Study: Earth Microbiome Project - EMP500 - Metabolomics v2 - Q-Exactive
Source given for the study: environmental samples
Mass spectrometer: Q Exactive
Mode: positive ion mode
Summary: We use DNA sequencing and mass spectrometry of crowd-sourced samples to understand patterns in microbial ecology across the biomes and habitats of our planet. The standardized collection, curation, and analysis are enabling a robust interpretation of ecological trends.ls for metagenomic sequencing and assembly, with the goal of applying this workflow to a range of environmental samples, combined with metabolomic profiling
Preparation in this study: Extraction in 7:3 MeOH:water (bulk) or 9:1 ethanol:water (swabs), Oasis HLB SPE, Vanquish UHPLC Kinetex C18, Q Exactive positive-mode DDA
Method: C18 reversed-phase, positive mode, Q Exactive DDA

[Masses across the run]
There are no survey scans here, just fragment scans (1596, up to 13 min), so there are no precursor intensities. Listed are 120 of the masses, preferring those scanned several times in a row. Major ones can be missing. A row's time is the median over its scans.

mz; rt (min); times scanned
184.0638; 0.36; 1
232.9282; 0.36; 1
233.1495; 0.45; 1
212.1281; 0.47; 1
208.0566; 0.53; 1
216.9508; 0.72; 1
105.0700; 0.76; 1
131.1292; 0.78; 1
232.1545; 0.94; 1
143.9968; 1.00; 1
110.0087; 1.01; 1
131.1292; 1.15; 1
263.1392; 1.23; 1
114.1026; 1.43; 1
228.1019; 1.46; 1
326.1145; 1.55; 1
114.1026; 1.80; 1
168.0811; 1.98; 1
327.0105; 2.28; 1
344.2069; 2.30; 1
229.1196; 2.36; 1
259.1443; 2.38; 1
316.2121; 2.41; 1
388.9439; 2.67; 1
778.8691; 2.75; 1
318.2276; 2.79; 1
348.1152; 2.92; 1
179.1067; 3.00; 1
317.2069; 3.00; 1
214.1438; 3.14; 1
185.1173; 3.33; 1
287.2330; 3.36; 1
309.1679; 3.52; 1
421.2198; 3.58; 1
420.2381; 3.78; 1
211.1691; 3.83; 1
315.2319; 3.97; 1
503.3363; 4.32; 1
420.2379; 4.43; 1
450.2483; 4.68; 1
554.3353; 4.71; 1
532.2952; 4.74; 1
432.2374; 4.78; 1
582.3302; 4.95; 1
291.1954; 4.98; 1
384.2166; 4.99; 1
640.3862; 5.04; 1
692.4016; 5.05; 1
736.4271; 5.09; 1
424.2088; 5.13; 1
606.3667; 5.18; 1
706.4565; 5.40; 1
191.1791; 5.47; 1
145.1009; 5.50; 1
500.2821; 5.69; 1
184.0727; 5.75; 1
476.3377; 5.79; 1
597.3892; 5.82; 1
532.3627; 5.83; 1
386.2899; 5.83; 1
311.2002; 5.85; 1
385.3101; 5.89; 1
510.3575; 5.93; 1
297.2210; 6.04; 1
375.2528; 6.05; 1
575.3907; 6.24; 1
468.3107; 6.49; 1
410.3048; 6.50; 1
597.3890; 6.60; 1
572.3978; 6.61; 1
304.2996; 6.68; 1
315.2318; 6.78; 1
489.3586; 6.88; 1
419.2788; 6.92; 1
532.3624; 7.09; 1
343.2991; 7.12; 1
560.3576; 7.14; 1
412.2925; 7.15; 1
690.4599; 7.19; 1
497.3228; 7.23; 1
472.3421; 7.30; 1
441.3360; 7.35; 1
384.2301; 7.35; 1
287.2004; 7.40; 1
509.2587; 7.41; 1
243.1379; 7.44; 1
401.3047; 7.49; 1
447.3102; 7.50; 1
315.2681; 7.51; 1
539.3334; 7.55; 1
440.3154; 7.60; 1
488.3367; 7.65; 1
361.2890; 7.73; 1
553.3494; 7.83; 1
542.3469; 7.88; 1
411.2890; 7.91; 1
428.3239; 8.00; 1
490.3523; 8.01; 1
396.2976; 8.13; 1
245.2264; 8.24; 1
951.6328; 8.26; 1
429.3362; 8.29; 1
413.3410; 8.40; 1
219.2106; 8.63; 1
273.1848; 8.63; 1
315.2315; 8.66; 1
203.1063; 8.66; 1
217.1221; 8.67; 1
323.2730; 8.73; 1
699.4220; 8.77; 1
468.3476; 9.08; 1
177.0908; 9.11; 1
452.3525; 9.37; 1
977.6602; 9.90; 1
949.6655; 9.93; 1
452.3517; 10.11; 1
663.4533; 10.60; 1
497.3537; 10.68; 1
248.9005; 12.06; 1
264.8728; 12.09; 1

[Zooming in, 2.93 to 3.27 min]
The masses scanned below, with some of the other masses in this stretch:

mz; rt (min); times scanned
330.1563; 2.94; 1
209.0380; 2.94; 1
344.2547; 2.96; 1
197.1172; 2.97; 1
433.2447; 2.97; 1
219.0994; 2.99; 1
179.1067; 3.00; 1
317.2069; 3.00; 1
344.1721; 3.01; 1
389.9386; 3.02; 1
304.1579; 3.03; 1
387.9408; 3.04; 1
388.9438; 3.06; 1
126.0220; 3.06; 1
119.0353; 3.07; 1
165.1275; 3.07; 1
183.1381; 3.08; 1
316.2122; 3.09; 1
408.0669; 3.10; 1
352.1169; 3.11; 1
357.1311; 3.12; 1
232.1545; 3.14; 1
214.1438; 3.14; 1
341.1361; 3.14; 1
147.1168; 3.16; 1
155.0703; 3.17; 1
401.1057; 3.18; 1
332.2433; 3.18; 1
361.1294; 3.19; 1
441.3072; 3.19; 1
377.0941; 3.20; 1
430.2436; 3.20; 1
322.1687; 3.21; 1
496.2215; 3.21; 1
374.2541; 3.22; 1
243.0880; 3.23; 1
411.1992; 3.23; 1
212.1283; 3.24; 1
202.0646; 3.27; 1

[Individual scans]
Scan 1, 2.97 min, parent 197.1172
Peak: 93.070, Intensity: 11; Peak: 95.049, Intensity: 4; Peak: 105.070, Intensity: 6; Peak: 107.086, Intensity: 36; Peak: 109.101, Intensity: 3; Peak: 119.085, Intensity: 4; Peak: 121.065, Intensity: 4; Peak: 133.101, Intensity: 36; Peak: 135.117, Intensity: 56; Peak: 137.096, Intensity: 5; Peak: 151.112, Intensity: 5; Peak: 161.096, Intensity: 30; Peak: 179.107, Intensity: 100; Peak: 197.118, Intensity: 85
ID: Loliolide, C11H16O3, [M+H]+, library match (level 2). SMILES CC1(C)CC(O)CC2(C)OC(=O)C=C12. Class: Benzofurans.
Fragment ions:
197.118 = C11H17O3+ (precursor)
179.107 = C11H15O2+
161.096 = C11H13O+
151.112 = C10H15O+
137.096 = C9H13O+
121.065 = C8H9O+
119.085 = C9H11+
109.101 = C8H13+
107.086 = C8H11+
105.070 = C8H9+
95.049 = C6H7O+
93.070 = C7H9+

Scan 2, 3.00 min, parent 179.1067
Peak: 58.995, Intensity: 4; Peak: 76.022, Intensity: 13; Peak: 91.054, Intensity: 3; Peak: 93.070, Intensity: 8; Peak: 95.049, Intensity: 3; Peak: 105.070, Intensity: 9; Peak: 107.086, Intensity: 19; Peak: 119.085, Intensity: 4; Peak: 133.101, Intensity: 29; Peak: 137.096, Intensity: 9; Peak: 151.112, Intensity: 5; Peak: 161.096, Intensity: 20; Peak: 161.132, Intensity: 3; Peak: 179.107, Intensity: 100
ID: Comes out with scan 1, and the two masses fit one molecule, C11H16O3, as [M+H]+ there and [M+H-H2O]+ here. The ion is then C11H15O2+.
Fragment ions:
179.107 = C11H15O2+ (precursor)
161.096 = C11H13O+
151.112 = C10H15O+
137.096 = C9H13O+
119.085 = C9H11+
107.086 = C8H11+
105.070 = C8H9+
95.049 = C6H7O+
93.070 = C7H9+
91.054 = C7H7+
Ranked candidates:
Loliolide, CC1(C)CC(O)CC2(C)OC(=O)C=C12 as [M+H-H2O]+ 19%
4a,7-dimethyl-6,8a-dihydro-5H-chromen-2-one, CC1=CC2OC(=O)C=CC2(C)CC1 as [M+H]+ 4%
none of these 77%

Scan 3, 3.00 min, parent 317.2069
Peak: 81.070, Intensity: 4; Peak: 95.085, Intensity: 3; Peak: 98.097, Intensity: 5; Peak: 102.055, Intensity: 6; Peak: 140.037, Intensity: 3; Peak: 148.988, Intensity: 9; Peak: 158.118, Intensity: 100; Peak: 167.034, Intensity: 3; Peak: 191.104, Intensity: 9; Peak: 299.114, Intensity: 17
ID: Likely formula C15H28N2O5 ([M+H]+, ion C15H29N2O5+). (p = 0.94). Likely class: Carboxylic acids and derivatives.
Fragment ions:
158.118 = C8H16NO2+
102.055 = C4H8NO2+
98.097 = C6H12N+
81.070 = C6H9+

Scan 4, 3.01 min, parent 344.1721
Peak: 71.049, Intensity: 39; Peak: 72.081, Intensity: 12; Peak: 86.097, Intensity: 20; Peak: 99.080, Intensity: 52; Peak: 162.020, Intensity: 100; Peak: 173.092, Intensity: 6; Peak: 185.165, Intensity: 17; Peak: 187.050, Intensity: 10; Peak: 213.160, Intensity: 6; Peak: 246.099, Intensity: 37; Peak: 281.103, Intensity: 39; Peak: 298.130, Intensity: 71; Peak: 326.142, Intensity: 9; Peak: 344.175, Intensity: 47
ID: Likely formula C17H21N5O3 ([M+H]+, ion C17H22N5O3+). A better scan would help confirm this. (p = 0.77).
Fragment ions:
344.175 = C17H22N5O3+ (precursor)
298.130 = C15H16N5O2+
281.103 = C15H13N4O2+
246.099 = C11H12N5O2+
187.050 = C10H7N2O2+
173.092 = C7H13N2O3+
99.080 = C6H11O+
86.097 = C5H12N+
72.081 = C4H10N+
71.049 = C4H7O+

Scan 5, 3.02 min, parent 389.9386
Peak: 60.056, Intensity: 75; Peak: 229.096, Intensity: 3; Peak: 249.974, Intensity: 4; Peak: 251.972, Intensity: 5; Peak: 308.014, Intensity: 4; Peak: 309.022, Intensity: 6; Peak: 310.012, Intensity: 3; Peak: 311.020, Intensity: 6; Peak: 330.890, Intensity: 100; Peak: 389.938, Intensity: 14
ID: Formula candidates: C11H9BrN3O6S+, score 0.11. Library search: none.

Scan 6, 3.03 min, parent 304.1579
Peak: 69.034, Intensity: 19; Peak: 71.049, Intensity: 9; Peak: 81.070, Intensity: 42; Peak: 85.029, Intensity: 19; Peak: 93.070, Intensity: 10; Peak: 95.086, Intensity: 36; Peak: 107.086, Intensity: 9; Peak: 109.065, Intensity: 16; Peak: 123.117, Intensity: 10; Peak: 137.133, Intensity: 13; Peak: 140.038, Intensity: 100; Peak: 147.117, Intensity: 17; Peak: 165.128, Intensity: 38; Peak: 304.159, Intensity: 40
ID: Best ion formula, uncertain: C14H26NO4S+. (p = 0.79).
Fragment ions:
304.159 = C14H26NO4S+ (precursor)
165.128 = C11H17O+
147.117 = C11H15+
140.038 = C3H10NO3S+
137.133 = C10H17+
109.065 = C7H9O+
107.086 = C8H11+
95.086 = C7H11+
93.070 = C7H9+
85.029 = C4H5O2+
81.070 = C6H9+
71.049 = C4H7O+
69.034 = C4H5O+

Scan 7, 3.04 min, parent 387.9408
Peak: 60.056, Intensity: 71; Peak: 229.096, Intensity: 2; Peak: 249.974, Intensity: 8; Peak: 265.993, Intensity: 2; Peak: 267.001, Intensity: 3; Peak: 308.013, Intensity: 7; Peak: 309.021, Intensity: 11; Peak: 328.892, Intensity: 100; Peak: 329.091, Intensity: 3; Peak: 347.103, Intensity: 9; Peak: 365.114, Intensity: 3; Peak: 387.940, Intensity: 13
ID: Likely formula C11H11Br2N5O ([M+H]+, ion C11H12Br2N5O+). (p = 0.97).
Fragment ions:
387.940 = C11H12Br2N5O+ (precursor)
328.892 = C10H7Br2N2O+
309.021 = C11H12BrN5O+•
308.013 = C11H11BrN5O+
Ranked candidates for C11H11Br2N5O [M+H]+:
cylindradine A, NC1=NC2c3[nH]c(Br)c(Br)c3C(=O)N3CCCC23N1 17%
Dibromoisophakellin, N=C1NC2c3c([nH]c(Br)c3Br)C(=O)N3CCCC23N1 13%
Dibromophakellin - CASMI2016 Category 1 - Challenge 6, NC1=NC2n3c(cc(Br)c3Br)C(=O)N3CCCC23N1 6%
none of these 64%

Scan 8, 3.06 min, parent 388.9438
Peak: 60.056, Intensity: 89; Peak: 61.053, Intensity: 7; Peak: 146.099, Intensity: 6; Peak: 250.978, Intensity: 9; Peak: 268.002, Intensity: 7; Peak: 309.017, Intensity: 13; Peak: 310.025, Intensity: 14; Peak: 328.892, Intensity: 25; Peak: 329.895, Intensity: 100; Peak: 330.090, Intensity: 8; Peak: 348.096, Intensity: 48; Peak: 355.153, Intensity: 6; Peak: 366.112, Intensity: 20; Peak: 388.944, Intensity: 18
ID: Ion formula C11H12Br2N5O+; adduct and structure open. The selected precursor is its M+1 isotope peak.

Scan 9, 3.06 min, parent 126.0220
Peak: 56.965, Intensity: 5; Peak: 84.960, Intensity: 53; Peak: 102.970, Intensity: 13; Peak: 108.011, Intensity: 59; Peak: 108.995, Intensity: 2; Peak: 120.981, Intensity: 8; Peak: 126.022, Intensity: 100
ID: [M+H]+ of C2H7NO3S: Taurine, NCCS(=O)(=O)O, or an isomer much like it.

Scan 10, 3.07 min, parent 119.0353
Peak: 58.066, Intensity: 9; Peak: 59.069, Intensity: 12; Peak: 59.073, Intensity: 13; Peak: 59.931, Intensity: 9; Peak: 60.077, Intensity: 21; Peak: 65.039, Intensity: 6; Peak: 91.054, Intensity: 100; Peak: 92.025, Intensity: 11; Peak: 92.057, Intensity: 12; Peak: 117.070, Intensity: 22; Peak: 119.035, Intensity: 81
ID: Ion formula C5H3N4+; adduct and structure open. This ion alone may not settle the call.

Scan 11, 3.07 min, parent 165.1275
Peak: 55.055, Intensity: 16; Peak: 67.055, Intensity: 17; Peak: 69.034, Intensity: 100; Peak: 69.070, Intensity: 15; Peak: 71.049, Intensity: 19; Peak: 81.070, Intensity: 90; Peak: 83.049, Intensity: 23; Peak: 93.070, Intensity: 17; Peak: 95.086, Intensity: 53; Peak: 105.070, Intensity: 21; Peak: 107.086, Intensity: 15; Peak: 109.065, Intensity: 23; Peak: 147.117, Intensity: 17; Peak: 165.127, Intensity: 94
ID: Ion formula C11H17O+; adduct and structure open. (p = 1.00).
Fragment ions:
165.127 = C11H17O+ (precursor)
147.117 = C11H15+
109.065 = C7H9O+
107.086 = C8H11+
105.070 = C8H9+
95.086 = C7H11+
93.070 = C7H9+
83.049 = C5H7O+
81.070 = C6H9+
71.049 = C4H7O+
69.070 = C5H9+
69.034 = C4H5O+
67.055 = C5H7+
55.055 = C4H7+

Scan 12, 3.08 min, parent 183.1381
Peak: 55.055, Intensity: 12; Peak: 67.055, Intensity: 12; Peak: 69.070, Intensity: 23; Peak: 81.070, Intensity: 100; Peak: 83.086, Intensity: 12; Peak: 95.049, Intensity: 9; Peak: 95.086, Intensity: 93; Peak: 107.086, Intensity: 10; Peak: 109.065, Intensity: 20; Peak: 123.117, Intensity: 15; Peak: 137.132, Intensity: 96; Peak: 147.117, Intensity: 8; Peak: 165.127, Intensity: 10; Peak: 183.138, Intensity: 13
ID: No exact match. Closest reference: FA 9:2 ([M+H]+ 155.1067), shifted by +28.0313 (+C2H4). Formula C11H18O2, [M+H]+. Likely change: C2H4 more (chain two carbons longer, or two methyls). The scaffold is a hypothesis.
Fragment ions:
183.138 = C11H19O2+ (precursor)
165.127 = C11H17O+
147.117 = C11H15+
137.132 = C10H17+
109.065 = C7H9O+
107.086 = C8H11+
95.086 = C7H11+
95.049 = C6H7O+
83.086 = C6H11+
81.070 = C6H9+
69.070 = C5H9+
67.055 = C5H7+
55.055 = C4H7+

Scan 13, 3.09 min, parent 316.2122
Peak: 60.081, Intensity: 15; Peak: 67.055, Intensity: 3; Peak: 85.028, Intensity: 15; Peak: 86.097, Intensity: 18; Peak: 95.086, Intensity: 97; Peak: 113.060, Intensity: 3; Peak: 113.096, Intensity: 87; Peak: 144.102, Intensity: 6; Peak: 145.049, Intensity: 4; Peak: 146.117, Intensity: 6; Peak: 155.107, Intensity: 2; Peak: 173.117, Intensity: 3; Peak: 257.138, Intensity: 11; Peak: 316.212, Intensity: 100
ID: Likely formula C16H29NO5 ([M+H]+, ion C16H30NO5+). (p = 0.90).
Fragment ions:
316.212 = C16H30NO5+ (precursor)
257.138 = C13H21O5+
146.117 = C7H16NO2+
145.049 = C6H9O4+
144.102 = C7H14NO2+
113.096 = C7H13O+
95.086 = C7H11+
86.097 = C5H12N+
85.028 = C4H5O2+
60.081 = C3H10N+

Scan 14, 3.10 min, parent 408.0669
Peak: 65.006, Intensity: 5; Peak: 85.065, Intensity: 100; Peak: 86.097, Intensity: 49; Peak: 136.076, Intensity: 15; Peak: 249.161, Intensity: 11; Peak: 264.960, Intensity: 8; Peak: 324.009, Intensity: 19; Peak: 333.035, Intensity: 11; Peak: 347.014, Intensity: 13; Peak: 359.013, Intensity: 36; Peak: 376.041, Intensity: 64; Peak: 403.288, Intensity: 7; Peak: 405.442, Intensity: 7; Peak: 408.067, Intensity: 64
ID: Neutral losses: CH4O to 376.041, C2H5NO2 to 333.035. Low-mass fragments fit 136.076 C8H10NO+, 86.097 C5H12N+, 85.065 C5H9O+. Formula candidates: C19H19ClNO5S+, score 0.16. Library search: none.

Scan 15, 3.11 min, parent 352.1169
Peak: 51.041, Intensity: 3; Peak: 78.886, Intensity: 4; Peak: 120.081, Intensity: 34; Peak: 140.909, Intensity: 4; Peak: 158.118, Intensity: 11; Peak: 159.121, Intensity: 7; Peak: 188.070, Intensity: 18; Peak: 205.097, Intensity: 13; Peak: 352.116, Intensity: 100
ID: Formula candidates: C12H22N3O7S+, score 0.53. If right, neutral C12H21N3O7S, [M+H]+. Assuming C12H22N3O7S+: fragments: 205.097 C11H13N2O2+, 188.070 C11H10NO2+, 158.118 C8H16NO2+, 120.081 C8H10N+. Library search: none.

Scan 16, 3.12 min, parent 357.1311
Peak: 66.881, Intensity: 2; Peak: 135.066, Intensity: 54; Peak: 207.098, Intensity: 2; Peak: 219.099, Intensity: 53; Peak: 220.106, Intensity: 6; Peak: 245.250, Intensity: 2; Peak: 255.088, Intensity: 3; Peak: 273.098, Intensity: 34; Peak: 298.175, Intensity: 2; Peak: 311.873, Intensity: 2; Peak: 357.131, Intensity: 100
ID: Low-mass fragments fit 135.066 C6H7N4+. Formula candidates: C16H17N6O4+, score 0.10. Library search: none.

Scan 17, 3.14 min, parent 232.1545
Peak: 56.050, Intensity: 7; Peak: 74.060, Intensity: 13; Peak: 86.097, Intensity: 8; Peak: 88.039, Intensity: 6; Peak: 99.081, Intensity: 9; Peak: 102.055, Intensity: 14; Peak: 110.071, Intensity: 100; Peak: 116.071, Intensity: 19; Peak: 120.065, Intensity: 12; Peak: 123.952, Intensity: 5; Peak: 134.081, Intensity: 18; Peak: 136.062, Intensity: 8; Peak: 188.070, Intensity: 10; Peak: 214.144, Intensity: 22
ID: Best ion formula, uncertain: C11H22NO4+.

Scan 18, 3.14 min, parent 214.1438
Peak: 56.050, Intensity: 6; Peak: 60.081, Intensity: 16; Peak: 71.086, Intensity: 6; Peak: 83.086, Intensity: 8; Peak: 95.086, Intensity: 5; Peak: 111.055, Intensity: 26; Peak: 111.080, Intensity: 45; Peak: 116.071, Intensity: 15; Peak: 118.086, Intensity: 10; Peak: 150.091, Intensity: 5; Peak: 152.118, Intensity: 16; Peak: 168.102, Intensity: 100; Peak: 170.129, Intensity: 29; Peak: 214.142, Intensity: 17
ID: Likely formula C11H19NO3 ([M+H]+, ion C11H20NO3+). (p = 0.89).
Fragment ions:
214.142 = C11H20NO3+ (precursor)
168.102 = C9H14NO2+
150.091 = C9H12NO+
118.086 = C5H12NO2+
116.071 = C5H10NO2+
111.080 = C7H11O+
95.086 = C7H11+
83.086 = C6H11+
71.086 = C5H11+
60.081 = C3H10N+
56.050 = C3H6N+

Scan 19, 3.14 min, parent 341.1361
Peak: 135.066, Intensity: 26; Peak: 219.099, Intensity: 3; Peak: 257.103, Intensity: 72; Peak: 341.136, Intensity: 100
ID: Likely formula C16H16N6O3 ([M+H]+, ion C16H17N6O3+). (p = 0.74).
Fragment ions:
341.136 = C16H17N6O3+ (precursor)
257.103 = C13H13N4O2+
219.099 = C9H11N6O+
135.066 = C6H7N4+
Ranked candidates for C16H16N6O3 [M+H]+:
clathridimine, CN1C(=N)NC(=Nc2nc(Cc3ccc4c(c3)OCO4)cn2C)C1=O 25%
Cc1noc(CNc2ncc(Cc3ccc4c(c3)OCO4)c(N)n2)n1 (in silico) 5%
none of these 70%

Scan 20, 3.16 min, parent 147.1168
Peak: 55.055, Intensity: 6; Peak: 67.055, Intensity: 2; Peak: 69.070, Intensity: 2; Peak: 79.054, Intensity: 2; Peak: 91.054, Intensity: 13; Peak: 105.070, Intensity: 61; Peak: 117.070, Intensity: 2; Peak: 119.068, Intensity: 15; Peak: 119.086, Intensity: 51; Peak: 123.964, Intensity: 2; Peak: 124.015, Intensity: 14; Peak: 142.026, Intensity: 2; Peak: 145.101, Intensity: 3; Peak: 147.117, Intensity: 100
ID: Ion formula C11H15+; adduct and structure open. A better scan would help confirm this. (p = 0.98).
Fragment ions:
147.117 = C11H15+ (precursor)
119.086 = C9H11+
105.070 = C8H9+
91.054 = C7H7+
55.055 = C4H7+

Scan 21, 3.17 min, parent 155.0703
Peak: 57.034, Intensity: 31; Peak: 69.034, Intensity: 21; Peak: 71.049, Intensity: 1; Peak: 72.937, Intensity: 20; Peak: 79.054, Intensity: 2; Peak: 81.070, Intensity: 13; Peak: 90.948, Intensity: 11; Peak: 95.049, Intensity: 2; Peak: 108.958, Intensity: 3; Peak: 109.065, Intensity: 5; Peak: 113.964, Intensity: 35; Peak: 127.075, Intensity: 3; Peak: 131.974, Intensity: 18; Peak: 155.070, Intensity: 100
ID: Ion formula C8H11O3+; adduct and structure open. A better scan would help confirm this.

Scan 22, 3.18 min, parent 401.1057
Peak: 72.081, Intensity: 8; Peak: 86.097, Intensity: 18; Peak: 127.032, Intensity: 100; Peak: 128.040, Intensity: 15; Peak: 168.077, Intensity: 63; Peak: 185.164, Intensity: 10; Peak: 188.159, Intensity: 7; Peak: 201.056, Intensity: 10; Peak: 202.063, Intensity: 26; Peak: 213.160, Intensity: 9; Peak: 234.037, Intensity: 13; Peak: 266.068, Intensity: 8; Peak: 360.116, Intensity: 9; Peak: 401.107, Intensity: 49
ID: Likely formula C14H20N6O4S2 ([M+H]+, ion C14H21N6O4S2+). (p = 0.90).
Fragment ions:
401.107 = C14H21N6O4S2+ (precursor)
234.037 = C7H12N3O2S2+
213.160 = C11H21N2O2+
168.077 = C7H10N3O2+
127.032 = C5H7N2S+
86.097 = C5H12N+
72.081 = C4H10N+
Ranked candidates for C14H20N6O4S2 [M+H]+:
ovothiol A disulfide, Cn1cnc(SSc2ncn(C)c2CC(N)C(=O)O)c1CC(N)C(=O)O 44%
Cn1cnc(CC(N)C(=O)O)c1SSc1c(CC(N)C(=O)O)ncn1C 14%
none of these 42%

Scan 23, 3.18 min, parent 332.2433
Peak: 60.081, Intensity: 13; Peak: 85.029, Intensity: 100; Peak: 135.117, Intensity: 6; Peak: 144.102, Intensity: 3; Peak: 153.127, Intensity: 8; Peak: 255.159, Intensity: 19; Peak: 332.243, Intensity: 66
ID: acylcarnitine; CAR 10:0;O; C17H33NO5; [M+H]+.
Fragment ions:
332.243 = C17H34NO5+ (precursor)
255.159 = C14H23O4+
153.127 = C10H17O+
85.029 = C4H5O2+
60.081 = C3H10N+

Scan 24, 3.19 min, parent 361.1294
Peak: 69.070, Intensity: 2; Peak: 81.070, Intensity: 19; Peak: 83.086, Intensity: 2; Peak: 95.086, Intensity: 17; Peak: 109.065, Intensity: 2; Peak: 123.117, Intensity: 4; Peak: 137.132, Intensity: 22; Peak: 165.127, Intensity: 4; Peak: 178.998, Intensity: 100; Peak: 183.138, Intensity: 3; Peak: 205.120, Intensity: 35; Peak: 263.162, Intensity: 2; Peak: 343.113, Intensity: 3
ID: Best ion formula, uncertain: C19H21O7+. A better scan would help confirm this. (p = 0.72).
Fragment ions:
165.127 = C11H17O+
95.086 = C7H11+
81.070 = C6H9+
Ranked candidates for C19H20O7 [M+H]+:
Curlignan, COC(=O)c1cc(OC)c2c(c1)C(CO)C(c1ccc(O)c(OC)c1)O2 10%
COc1cc(C2Oc3c(OC)cc(C(=O)CO)cc3C2CO)ccc1O (in silico) 3%
none of these 87%

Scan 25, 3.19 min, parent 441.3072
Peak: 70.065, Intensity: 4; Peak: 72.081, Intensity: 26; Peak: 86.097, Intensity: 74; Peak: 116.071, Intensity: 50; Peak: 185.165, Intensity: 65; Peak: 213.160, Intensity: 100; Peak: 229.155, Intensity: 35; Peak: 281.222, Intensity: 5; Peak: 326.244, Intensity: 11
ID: Likely formula C22H40N4O5 ([M+H]+, ion C22H41N4O5+). (p = 0.97).
Fragment ions:
326.244 = C17H32N3O3+
281.222 = C16H29N2O2+
229.155 = C11H21N2O3+
213.160 = C11H21N2O2+
185.165 = C10H21N2O+
116.071 = C5H10NO2+
86.097 = C5H12N+
72.081 = C4H10N+
70.065 = C4H8N+

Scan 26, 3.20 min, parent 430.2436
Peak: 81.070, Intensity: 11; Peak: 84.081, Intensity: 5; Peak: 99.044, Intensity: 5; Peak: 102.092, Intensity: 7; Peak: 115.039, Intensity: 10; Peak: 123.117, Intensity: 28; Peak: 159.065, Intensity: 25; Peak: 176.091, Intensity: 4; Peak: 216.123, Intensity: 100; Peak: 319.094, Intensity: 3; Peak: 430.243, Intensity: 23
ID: [M+H]+ of C21H35NO8, probably COC(=O)CCC(=O)OCCN1C(C)(C)CC(OC(=O)CCC(=O)OC)CC1(C)C. (p = 0.78). Likely class: Carboxylic acids and derivatives.
Fragment ions:
430.243 = C21H36NO8+ (precursor)
216.123 = C10H18NO4+
176.091 = C7H14NO4+
159.065 = C7H11O4+ (piece *CCOC(=O)CCC(=O)OC)
115.039 = C5H7O3+ (piece *C(=O)CCC(=O)OC)
102.092 = C5H12NO+
99.044 = C5H7O2+
84.081 = C5H10N+ tetrahydropyridinium (piperidine type)
81.070 = C6H9+
Ranked candidates for C21H35NO8 [M+H]+:
COC(=O)CCC(=O)OCCN1C(C)(C)CC(OC(=O)CCC(=O)OC)CC1(C)C 78%
none of these 22%

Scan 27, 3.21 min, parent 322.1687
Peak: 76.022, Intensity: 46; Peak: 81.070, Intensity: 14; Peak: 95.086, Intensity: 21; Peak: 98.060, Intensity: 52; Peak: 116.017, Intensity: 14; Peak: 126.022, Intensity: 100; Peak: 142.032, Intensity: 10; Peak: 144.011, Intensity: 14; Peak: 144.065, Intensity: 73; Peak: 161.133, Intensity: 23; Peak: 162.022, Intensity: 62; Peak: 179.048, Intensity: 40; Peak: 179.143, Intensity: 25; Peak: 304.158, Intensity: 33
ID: Best ion formula, uncertain: C14H28NO5S+. A better scan would help confirm this. (p = 0.68).
Fragment ions:
304.158 = C14H26NO4S+
179.143 = C12H19O+
162.022 = C5H8NO3S+
161.133 = C12H17+
144.065 = C6H10NO3+
144.011 = C5H6NO2S+
142.032 = C6H8NOS+
126.022 = C2H8NO3S+
116.017 = C4H6NOS+
98.060 = C5H8NO+
95.086 = C7H11+
81.070 = C6H9+
76.022 = C2H6NS+

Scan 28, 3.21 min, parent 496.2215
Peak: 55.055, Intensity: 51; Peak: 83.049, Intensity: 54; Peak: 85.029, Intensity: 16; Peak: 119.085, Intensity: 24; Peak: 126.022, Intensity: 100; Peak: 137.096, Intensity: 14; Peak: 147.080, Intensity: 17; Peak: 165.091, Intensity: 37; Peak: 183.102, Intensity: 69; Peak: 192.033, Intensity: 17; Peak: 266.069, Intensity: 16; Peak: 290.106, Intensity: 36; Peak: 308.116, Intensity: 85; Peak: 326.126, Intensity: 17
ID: Formula candidates: C21H38NO10S+, score 0.80. Assuming C21H38NO10S+: fragments: 326.126 C12H24NO7S+, 308.116 C12H22NO6S+, 290.106 C12H20NO5S+, 266.069 C9H16NO6S+, 192.033 C6H10NO4S+, 183.102 C10H15O3+, 165.091 C10H13O2+, 147.080 C10H11O+, 137.096 C9H13O+, 119.085 C9H11+, 85.029 C4H5O2+, 83.049 C5H7O+, 55.055 C4H7+. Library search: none.

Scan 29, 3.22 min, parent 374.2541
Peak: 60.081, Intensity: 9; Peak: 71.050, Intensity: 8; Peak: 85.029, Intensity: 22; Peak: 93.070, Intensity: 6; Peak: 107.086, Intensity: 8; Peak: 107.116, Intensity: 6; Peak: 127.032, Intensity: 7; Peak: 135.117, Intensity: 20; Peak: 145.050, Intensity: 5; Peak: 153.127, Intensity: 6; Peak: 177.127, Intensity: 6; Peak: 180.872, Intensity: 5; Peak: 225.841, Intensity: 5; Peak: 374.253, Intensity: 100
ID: Lipid: CAR 12:1;O2 (C19H35NO6, [M+H]+).
Fragment ions:
374.253 = C19H36NO6+ (precursor)
177.127 = C12H17O+
153.127 = C10H17O+
145.050 = C6H9O4+
107.086 = C8H11+
93.070 = C7H9+
85.029 = C4H5O2+
71.050 = C4H7O+
60.081 = C3H10N+

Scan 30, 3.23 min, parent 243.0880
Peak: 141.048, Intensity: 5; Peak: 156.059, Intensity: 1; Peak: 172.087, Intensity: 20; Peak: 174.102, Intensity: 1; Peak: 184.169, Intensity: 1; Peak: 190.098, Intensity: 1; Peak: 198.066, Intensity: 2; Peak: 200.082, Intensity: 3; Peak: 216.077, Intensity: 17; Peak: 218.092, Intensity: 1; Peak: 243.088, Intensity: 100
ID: Neutral formula C12H10N4O2 ([M+H]+); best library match lumichrome, SMILES Cc1cc2nc3nc(O)nc(O)c3nc2cc1C.
Fragment ions:
243.088 = C12H11N4O2+ (precursor)
216.077 = C11H10N3O2+
200.082 = C11H10N3O+
198.066 = C11H8N3O+
172.087 = C10H10N3+

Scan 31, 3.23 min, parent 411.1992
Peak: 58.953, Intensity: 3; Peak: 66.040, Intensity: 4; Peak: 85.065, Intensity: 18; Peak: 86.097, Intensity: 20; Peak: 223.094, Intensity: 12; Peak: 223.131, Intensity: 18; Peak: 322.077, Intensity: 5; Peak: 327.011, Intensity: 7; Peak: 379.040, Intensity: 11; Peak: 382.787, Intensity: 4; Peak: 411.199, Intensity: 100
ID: Low-mass fragments fit 86.097 C5H12N+, 85.065 C5H9O+. No formula scored well. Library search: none.

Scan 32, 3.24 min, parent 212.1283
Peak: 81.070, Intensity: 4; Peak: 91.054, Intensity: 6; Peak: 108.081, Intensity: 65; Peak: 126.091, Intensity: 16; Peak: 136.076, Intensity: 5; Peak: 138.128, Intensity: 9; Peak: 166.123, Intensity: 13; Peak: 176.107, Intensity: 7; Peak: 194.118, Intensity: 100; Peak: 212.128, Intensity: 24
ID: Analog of 3-[N-(4-methylphenyl)carbamoyl]propanoic acid (Cc1ccc(NC(=O)CCC(=O)O)cc1); mass difference +4.0313, +H4. Formula C11H17NO3, [M+H]+. The link is tentative.
Fragment ions:
212.128 = C11H18NO3+ (precursor)
194.118 = C11H16NO2+
166.123 = C10H16NO+
138.128 = C9H16N+
108.081 = C7H10N+
91.054 = C7H7+

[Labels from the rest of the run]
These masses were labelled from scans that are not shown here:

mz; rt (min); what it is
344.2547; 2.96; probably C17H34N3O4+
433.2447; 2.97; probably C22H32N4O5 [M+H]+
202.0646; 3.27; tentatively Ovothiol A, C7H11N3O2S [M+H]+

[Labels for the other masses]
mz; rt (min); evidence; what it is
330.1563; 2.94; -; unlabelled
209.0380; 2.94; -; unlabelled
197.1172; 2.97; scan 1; putatively Loliolide, C11H16O3 [M+H]+
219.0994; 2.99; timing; probably [M+Na]+ of the molecule that gives 197.1172 (putatively Loliolide)
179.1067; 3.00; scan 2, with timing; probably [M+H-H2O]+ of the molecule that gives 197.1172 (putatively Loliolide)
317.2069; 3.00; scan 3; probably C15H28N2O5 [M+H]+
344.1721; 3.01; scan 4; probably C17H21N5O3 [M+H]+
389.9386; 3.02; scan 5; unlabelled
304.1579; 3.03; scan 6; tentatively C14H26NO4S+
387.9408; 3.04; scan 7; probably C11H11Br2N5O [M+H]+
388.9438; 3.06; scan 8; perhaps an isotope peak of C11H12Br2N5O+
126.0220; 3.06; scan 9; likely Taurine or an isomer, C2H7NO3S [M+H]+
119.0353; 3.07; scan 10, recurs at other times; probably C5H3N4+ (perhaps background, or a peak's tail)
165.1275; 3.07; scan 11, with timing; probably [M+H-H2O]+ of the molecule that gives 183.1381 (C11H18O2)
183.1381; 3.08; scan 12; probably C11H18O2 [M+H]+
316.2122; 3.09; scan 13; probably C16H29NO5 [M+H]+
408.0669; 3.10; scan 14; unlabelled
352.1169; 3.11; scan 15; unlabelled
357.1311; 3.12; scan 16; unlabelled
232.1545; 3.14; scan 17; tentatively C11H22NO4+
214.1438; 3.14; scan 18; probably C11H19NO3 [M+H]+
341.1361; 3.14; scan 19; probably C16H16N6O3 [M+H]+
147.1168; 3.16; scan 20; probably C11H15+
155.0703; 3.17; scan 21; probably C8H11O3+
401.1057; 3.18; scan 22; probably C14H20N6O4S2 [M+H]+
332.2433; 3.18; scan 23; CAR 10:0;O, C17H33NO5 [M+H]+
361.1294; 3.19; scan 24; tentatively C19H21O7+
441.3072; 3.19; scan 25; probably C22H40N4O5 [M+H]+
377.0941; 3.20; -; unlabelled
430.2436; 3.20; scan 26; likely COC(=O)CCC(=O)OCCN1C(C)(C)CC(OC(=O)CCC(=O)OC)CC1(C)C, C21H35NO8 [M+H]+, usually a lab contaminant
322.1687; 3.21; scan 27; tentatively C14H28NO5S+
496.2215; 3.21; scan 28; unlabelled
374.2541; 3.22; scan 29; CAR 12:1;O2, C19H35NO6 [M+H]+
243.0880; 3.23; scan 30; putatively lumichrome, C12H10N4O2 [M+H]+
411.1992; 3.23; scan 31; unlabelled
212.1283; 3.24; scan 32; probably C11H17NO3 [M+H]+

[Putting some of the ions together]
- At 2.97 min, 3 masses probably come from one molecule, putatively Loliolide (C11H16O3): 197.1172 [M+H]+, 219.0994 [M+Na]+ and 179.1067 [M+H-H2O]+.
- At 3.08 min, 2 masses probably come from one molecule, C11H18O2: 183.1381 [M+H]+ and 165.1275 [M+H-H2O]+.